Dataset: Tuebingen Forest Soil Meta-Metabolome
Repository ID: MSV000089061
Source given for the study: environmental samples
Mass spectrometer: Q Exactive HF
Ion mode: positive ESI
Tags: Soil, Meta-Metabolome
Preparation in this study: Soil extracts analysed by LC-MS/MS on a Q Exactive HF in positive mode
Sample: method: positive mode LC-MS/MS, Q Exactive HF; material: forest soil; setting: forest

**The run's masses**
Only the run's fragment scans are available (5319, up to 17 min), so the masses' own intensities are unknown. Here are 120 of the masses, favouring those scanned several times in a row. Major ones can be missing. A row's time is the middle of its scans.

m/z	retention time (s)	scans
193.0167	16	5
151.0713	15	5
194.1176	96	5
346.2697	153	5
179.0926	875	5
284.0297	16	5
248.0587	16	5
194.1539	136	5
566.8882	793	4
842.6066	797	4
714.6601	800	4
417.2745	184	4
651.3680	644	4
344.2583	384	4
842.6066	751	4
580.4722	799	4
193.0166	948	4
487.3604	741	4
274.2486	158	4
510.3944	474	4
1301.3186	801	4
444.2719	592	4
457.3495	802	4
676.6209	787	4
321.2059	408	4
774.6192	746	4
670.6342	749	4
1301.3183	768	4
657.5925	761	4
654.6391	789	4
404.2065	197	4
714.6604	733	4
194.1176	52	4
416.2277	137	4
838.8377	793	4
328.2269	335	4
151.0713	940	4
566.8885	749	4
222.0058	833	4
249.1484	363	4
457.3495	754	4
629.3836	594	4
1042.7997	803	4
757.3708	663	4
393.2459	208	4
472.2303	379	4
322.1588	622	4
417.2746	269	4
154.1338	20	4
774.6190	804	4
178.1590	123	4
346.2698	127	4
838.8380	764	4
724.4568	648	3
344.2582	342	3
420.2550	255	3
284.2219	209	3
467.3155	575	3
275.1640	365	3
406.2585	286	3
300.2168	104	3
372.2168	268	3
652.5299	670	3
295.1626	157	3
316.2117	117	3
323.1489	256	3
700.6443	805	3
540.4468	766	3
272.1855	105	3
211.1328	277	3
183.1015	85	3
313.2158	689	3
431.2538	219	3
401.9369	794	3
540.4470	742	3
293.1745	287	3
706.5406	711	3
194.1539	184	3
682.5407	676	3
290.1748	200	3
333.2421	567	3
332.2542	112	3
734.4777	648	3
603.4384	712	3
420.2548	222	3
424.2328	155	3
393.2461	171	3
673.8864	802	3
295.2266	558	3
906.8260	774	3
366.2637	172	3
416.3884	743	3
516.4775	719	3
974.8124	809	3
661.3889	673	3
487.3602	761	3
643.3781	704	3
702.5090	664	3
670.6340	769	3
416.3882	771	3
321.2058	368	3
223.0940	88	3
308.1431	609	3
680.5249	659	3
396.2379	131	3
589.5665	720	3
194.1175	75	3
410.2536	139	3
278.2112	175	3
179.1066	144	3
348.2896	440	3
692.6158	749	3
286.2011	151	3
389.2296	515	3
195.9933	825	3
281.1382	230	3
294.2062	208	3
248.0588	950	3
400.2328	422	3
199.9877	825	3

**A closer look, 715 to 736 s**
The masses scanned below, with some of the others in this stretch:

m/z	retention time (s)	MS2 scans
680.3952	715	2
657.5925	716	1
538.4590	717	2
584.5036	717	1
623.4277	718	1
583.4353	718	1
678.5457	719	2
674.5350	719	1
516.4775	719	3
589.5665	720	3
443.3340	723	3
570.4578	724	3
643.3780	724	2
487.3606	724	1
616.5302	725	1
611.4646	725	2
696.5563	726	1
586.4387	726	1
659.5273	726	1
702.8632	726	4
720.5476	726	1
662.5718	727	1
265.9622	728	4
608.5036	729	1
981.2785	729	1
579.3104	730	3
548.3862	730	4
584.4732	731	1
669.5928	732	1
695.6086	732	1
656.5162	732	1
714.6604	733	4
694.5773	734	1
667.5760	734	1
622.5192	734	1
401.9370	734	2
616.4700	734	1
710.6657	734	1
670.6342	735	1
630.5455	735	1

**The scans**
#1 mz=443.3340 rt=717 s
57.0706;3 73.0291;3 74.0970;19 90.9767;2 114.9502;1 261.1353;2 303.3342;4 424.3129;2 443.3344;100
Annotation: The ion is C23H48NaO6+. This ion alone may not settle the call.

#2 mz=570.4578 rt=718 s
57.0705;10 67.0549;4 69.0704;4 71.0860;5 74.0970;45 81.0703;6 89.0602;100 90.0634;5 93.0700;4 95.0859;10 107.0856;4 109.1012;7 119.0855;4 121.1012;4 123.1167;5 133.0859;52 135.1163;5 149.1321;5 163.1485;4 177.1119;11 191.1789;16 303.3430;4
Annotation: Tentative composition C29H64NO9+. Estimated probability 0.81. Class: Organooxygen compounds. This scan alone may not settle the call.
Annotated peaks: m/z 57.0705 C4H9+ | m/z 69.0704 C5H9+ | m/z 71.0860 C5H11+ | m/z 81.0703 C6H9+ | m/z 89.0602 C4H9O2+ | m/z 93.0700 C7H9+ | m/z 95.0859 C7H11+ | m/z 107.0856 C8H11+ | m/z 109.1012 C8H13+ | m/z 119.0855 C9H11+ | m/z 149.1321 C11H17+ | m/z 177.1119 C8H17O4+ | m/z 191.1789 C14H23+

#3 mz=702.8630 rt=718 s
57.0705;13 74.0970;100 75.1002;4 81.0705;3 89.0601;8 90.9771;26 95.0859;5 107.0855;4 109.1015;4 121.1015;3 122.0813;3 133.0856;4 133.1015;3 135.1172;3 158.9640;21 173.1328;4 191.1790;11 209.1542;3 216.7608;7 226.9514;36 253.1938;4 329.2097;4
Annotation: Fragments with one fitting formula: 89.0601 C4H9O2+, 74.0970 C4H12N+. No confident formula. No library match.

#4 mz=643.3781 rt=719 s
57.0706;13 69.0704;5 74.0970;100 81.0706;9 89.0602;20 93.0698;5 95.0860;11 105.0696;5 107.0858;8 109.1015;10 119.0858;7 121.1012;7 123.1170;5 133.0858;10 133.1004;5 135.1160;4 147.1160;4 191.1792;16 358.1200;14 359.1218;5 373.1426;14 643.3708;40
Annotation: Fragments with one fitting formula: 119.0858 C9H11+, 109.1015 C8H13+, 107.0858 C8H11+, 105.0696 C8H9+, 95.0860 C7H11+, 93.0698 C7H9+, 89.0602 C4H9O2+, 69.0704 C5H9+. Often a marker: 89.0602 (polyethylene glycol unit); isomers are possible. No confident formula. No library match.

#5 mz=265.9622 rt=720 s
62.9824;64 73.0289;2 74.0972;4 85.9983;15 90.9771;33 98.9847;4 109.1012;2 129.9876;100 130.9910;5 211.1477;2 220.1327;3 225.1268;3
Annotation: Reads as inorganic or metal-containing ion. Estimated probability 0.80.

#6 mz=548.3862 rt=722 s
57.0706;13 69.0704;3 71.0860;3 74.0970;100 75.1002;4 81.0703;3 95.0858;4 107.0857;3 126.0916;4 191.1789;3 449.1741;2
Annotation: Fragments with one fitting formula: 74.0970 C4H12N+. Ranked ion formulas (unconfirmed): C32H55NO4P+ 0.28. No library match.

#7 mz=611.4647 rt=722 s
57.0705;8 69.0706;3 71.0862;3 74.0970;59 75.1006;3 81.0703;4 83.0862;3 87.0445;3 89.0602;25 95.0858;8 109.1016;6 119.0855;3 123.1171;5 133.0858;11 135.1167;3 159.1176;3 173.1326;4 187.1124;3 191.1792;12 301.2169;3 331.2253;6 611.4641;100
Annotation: Fragments with one fitting formula: 109.1016 C8H13+, 95.0858 C7H11+, 89.0602 C4H9O2+, 81.0703 C6H9+, 74.0970 C4H12N+. Often a marker: 89.0602 (polyethylene glycol unit); isomers are possible. No confident formula. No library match.

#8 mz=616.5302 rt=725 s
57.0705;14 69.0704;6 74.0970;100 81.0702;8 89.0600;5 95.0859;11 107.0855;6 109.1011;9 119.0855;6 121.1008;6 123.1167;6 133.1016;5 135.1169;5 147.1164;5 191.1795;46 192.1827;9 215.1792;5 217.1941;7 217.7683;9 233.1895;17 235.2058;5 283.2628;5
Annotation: Ranked ion formulas (unconfirmed): C39H70NO4+ 0.76. Assuming C39H70NO4+: assigned ions: 283.2628 C18H35O2+, 235.2058 C16H27O+, 233.1895 C16H25O+, 215.1792 C16H23+, 191.1795 C14H23+, 119.0855 C9H11+, 109.1011 C8H13+, 107.0855 C8H11+, 95.0859 C7H11+, 81.0702 C6H9+, 69.0704 C5H9+, 57.0705 C4H9+. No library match.

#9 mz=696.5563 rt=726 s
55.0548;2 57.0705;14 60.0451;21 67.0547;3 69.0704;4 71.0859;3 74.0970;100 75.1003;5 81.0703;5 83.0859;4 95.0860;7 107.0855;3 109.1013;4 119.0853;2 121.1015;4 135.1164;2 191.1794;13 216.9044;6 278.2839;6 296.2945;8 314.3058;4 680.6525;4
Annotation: Ranked ion formulas (unconfirmed): C44H74NO5+ 0.66. Assuming C44H74NO5+: assigned ions: 314.3058 C19H40NO2+, 296.2945 C19H38NO+, 278.2839 C19H36N+, 191.1794 C14H23+, 109.1013 C8H13+, 95.0860 C7H11+, 83.0859 C6H11+, 81.0703 C6H9+, 69.0704 C5H9+, 57.0705 C4H9+. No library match.

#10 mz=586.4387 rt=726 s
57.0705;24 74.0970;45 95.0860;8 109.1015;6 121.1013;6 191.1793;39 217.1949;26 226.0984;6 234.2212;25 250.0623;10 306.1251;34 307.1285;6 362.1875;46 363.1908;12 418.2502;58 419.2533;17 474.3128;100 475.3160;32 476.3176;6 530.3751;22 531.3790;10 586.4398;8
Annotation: Likely formula C36H60NO3P ([M+H]+, ion C36H61NO3P+). Estimated probability 0.78. Class: Benzene and substituted derivatives.
Annotated peaks: m/z 57.0705 C4H9+ | m/z 74.0970 C4H12N+ | m/z 95.0860 C7H11+ | m/z 109.1015 C8H13+ | m/z 191.1793 C14H23+ | m/z 217.1949 C16H25+ | m/z 234.2212 C16H28N+ | m/z 250.0623 C12H13NO3P+ | m/z 306.1251 C16H21NO3P+ | m/z 362.1875 C20H29NO3P+ | m/z 418.2502 C24H37NO3P+ loss of C12H24 | m/z 474.3128 C28H45NO3P+ loss of C8H16 | m/z 530.3751 C32H53NO3P+ loss of C4H8 | m/z 586.4398 C36H61NO3P+ precursor
Possible structures for C36H60NO3P [M+H]+ (probability): CCCCN(CCCC)P(=O)(Oc1ccc(C(C)(C)C)cc1C(C)(C)C)Oc1ccc(C(C)(C)C)cc1C(C)(C)C (in silico) 0.11 | CC(C)(C)c1cc(C(C)(C)C)c(OP(N)(=O)Oc2c(C(C)(C)C)cc(C(C)(C)C)cc2C(C)(C)C)c(C(C)(C)C)c1 (in silico) 0.03 | something else 0.86

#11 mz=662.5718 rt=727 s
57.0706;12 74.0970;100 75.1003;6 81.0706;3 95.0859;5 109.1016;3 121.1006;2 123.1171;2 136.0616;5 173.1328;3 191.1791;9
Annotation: The ion is C41H76NO5+. Estimated probability 0.92. Class: Glycerolipids.
Annotated peaks: m/z 57.0706 C4H9+ | m/z 95.0859 C7H11+ | m/z 191.1791 C14H23+

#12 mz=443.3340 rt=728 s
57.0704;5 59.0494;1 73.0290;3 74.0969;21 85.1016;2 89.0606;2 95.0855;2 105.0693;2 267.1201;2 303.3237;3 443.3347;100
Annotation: The ion is C23H48NaO6+. This ion alone may not settle the call.

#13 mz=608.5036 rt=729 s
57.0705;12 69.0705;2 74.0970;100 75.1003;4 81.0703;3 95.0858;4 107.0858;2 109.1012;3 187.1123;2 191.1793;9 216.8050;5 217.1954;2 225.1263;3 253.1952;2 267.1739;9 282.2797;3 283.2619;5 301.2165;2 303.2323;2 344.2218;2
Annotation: The ion is C40H66NO3+. This scan alone may not settle the call. Estimated probability 0.91.
Annotated peaks: m/z 57.0705 C4H9+ | m/z 191.1793 C14H23+ | m/z 267.1739 C19H23O+

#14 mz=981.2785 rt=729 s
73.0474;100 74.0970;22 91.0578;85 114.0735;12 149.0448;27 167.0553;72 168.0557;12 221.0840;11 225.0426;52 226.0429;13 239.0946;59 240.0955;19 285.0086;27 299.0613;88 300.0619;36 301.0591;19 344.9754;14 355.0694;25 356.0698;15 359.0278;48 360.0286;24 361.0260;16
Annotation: Reads as siloxane background ion. Estimated probability 0.95.

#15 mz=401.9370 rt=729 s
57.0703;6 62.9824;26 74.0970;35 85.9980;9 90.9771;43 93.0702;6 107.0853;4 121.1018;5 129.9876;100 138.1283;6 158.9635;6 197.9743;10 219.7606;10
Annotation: Reads as inorganic or metal-containing ion. Estimated probability 0.80.

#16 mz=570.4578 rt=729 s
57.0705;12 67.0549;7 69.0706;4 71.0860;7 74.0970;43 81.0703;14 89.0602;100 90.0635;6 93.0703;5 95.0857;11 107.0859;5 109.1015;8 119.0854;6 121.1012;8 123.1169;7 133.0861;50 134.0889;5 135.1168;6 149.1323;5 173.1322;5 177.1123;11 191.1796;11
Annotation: Tentative composition C29H64NO9+. Estimated probability 0.81. Class: Organooxygen compounds. This scan alone may not settle the call.
Annotated peaks: m/z 57.0705 C4H9+ | m/z 67.0549 C5H7+ | m/z 69.0706 C5H9+ | m/z 71.0860 C5H11+ | m/z 81.0703 C6H9+ | m/z 89.0602 C4H9O2+ | m/z 93.0703 C7H9+ | m/z 95.0857 C7H11+ | m/z 107.0859 C8H11+ | m/z 109.1015 C8H13+ | m/z 119.0854 C9H11+ | m/z 149.1323 C11H17+ | m/z 177.1123 C8H17O4+ | m/z 191.1796 C14H23+

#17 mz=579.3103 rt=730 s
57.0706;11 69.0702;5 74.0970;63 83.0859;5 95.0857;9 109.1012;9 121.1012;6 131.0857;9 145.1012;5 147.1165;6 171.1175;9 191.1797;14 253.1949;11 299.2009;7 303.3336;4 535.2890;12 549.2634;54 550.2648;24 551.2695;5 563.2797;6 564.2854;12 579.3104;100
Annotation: Fragments with one fitting formula: 171.1175 C13H15+, 109.1012 C8H13+, 95.0857 C7H11+, 83.0859 C6H11+, 74.0970 C4H12N+, 69.0702 C5H9+. No confident formula. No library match.

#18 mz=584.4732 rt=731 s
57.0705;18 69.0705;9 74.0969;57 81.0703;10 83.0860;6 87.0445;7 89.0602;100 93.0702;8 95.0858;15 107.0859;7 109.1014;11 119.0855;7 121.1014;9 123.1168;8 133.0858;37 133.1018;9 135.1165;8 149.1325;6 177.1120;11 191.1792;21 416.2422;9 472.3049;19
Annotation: Tentative composition C30H66NO9+. This scan alone may not settle the call. Estimated probability 0.90.
Annotated peaks: m/z 57.0705 C4H9+ | m/z 69.0705 C5H9+ | m/z 81.0703 C6H9+ | m/z 83.0860 C6H11+ | m/z 87.0445 C4H7O2+ | m/z 89.0602 C4H9O2+ | m/z 93.0702 C7H9+ | m/z 95.0858 C7H11+ | m/z 107.0859 C8H11+ | m/z 109.1014 C8H13+ | m/z 119.0855 C9H11+ | m/z 149.1325 C11H17+ | m/z 177.1120 C8H17O4+ | m/z 191.1792 C14H23+

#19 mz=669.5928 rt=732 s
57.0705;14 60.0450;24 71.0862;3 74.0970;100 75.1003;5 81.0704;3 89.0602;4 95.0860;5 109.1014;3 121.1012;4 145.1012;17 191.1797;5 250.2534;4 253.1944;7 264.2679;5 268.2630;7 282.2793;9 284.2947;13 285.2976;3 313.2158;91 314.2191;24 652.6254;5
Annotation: Ranked ion formulas (unconfirmed): C43H77N2O3+ 0.75. Top candidate: [M+H]+ of C43H76N2O3. Assuming C43H77N2O3+: fragment formulas: 313.2158 C21H29O2+, 284.2947 C18H38NO+, 282.2793 C18H36NO+, 268.2630 C17H34NO+, 191.1797 C14H23+, 95.0860 C7H11+, 74.0970 C4H12N+, 60.0450 C2H6NO+, 57.0705 C4H9+. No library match.

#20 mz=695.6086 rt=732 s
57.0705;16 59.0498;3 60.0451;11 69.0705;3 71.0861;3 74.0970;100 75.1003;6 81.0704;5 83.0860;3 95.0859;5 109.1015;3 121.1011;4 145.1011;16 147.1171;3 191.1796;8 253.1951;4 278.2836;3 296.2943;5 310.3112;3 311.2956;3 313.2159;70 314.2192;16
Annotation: Ranked ion formulas (unconfirmed): C45H79N2O3+ 0.75. Top candidate: [M+H]+ of C45H78N2O3. Assuming C45H79N2O3+: peaks explained: 313.2159 C21H29O2+, 296.2943 C19H38NO+, 253.1951 C19H25+, 191.1796 C14H23+, 95.0859 C7H11+, 81.0704 C6H9+, 74.0970 C4H12N+, 60.0451 C2H6NO+, 57.0705 C4H9+. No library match.

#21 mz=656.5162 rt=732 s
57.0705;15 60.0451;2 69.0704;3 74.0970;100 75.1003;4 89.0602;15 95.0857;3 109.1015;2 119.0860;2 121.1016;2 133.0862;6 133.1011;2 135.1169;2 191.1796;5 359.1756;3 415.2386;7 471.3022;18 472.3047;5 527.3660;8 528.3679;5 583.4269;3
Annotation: Fragments with one fitting formula: 89.0602 C4H9O2+, 74.0970 C4H12N+. No confident formula. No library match.

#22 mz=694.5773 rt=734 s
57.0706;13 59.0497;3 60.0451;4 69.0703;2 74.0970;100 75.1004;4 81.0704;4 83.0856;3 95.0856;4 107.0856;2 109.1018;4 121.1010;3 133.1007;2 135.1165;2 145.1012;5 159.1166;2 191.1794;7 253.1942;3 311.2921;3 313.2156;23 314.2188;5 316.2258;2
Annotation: Fragments with one fitting formula: 74.0970 C4H12N+. No confident formula. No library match.

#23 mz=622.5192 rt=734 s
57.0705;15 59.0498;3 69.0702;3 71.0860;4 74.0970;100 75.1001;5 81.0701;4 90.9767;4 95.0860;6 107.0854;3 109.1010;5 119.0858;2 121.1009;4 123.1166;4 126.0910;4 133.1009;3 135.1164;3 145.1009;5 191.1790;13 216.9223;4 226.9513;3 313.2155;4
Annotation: Fragments with one fitting formula: 95.0860 C7H11+, 74.0970 C4H12N+. No confident formula. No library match.

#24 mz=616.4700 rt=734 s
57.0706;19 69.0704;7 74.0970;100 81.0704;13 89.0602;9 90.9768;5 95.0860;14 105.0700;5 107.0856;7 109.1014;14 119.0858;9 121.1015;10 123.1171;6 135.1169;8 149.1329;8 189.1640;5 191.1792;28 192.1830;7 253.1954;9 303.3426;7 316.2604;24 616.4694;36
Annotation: Ranked ion formulas (unconfirmed): C34H67NO6P+ 0.83. Top candidate: [M+H]+ of C34H66NO6P. Assuming C34H67NO6P+: assigned product ions: 253.1954 C19H25+, 191.1792 C14H23+, 189.1640 C14H21+, 149.1329 C11H17+, 119.0858 C9H11+, 109.1014 C8H13+, 107.0856 C8H11+, 105.0700 C8H9+, 95.0860 C7H11+, 81.0704 C6H9+, 74.0970 C4H12N+, 69.0704 C5H9+, 57.0706 C4H9+. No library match.

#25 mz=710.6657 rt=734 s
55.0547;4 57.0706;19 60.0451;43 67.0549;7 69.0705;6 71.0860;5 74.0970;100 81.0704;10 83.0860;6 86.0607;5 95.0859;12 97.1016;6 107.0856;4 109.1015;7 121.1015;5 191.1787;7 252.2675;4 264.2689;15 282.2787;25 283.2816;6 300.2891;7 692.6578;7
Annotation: Tentative composition C44H88NO5+. Estimated probability 0.60.
Annotated peaks: m/z 55.0547 C4H7+ | m/z 57.0706 C4H9+ | m/z 67.0549 C5H7+ | m/z 69.0705 C5H9+ | m/z 71.0860 C5H11+ | m/z 81.0704 C6H9+ | m/z 83.0860 C6H11+ | m/z 95.0859 C7H11+ | m/z 97.1016 C7H13+ | m/z 107.0856 C8H11+ | m/z 109.1015 C8H13+ | m/z 264.2689 C18H34N+ | m/z 282.2787 C18H36NO+ | m/z 692.6578 C44H86NO4+ loss of H2O

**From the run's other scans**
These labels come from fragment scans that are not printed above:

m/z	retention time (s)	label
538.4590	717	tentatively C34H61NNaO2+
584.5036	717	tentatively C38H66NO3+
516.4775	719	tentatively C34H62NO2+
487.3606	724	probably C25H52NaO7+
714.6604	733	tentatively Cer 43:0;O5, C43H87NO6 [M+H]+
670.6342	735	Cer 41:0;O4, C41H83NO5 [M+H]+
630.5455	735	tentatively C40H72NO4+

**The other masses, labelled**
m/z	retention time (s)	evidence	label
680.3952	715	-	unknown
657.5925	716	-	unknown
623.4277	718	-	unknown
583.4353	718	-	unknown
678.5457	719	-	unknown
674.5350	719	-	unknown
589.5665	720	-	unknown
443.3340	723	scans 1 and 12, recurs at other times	probably C23H48NaO6+ (perhaps background, or a peak's tail)
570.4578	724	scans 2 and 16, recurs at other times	tentatively C29H64NO9+ (perhaps background, or a peak's tail)
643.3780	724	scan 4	unknown
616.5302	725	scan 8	unknown
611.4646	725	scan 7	unknown
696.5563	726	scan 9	unknown
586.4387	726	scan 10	probably C36H60NO3P [M+H]+
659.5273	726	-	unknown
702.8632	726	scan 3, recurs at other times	unknown (perhaps background, or a peak's tail)
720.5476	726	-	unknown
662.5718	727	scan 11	C41H76NO5+
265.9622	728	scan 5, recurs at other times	probably an inorganic or metal-containing ion (perhaps background, or a peak's tail)
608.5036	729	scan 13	probably C40H66NO3+
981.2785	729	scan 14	probably a siloxane background ion
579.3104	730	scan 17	unknown
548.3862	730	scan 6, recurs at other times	unknown (perhaps background, or a peak's tail)
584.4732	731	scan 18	tentatively C30H66NO9+
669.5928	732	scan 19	unknown
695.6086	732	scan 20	unknown
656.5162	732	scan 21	unknown
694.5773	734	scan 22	unknown
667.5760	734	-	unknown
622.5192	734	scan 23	unknown
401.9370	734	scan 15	probably an inorganic or metal-containing ion
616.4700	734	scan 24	unknown
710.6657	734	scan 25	tentatively C44H88NO5+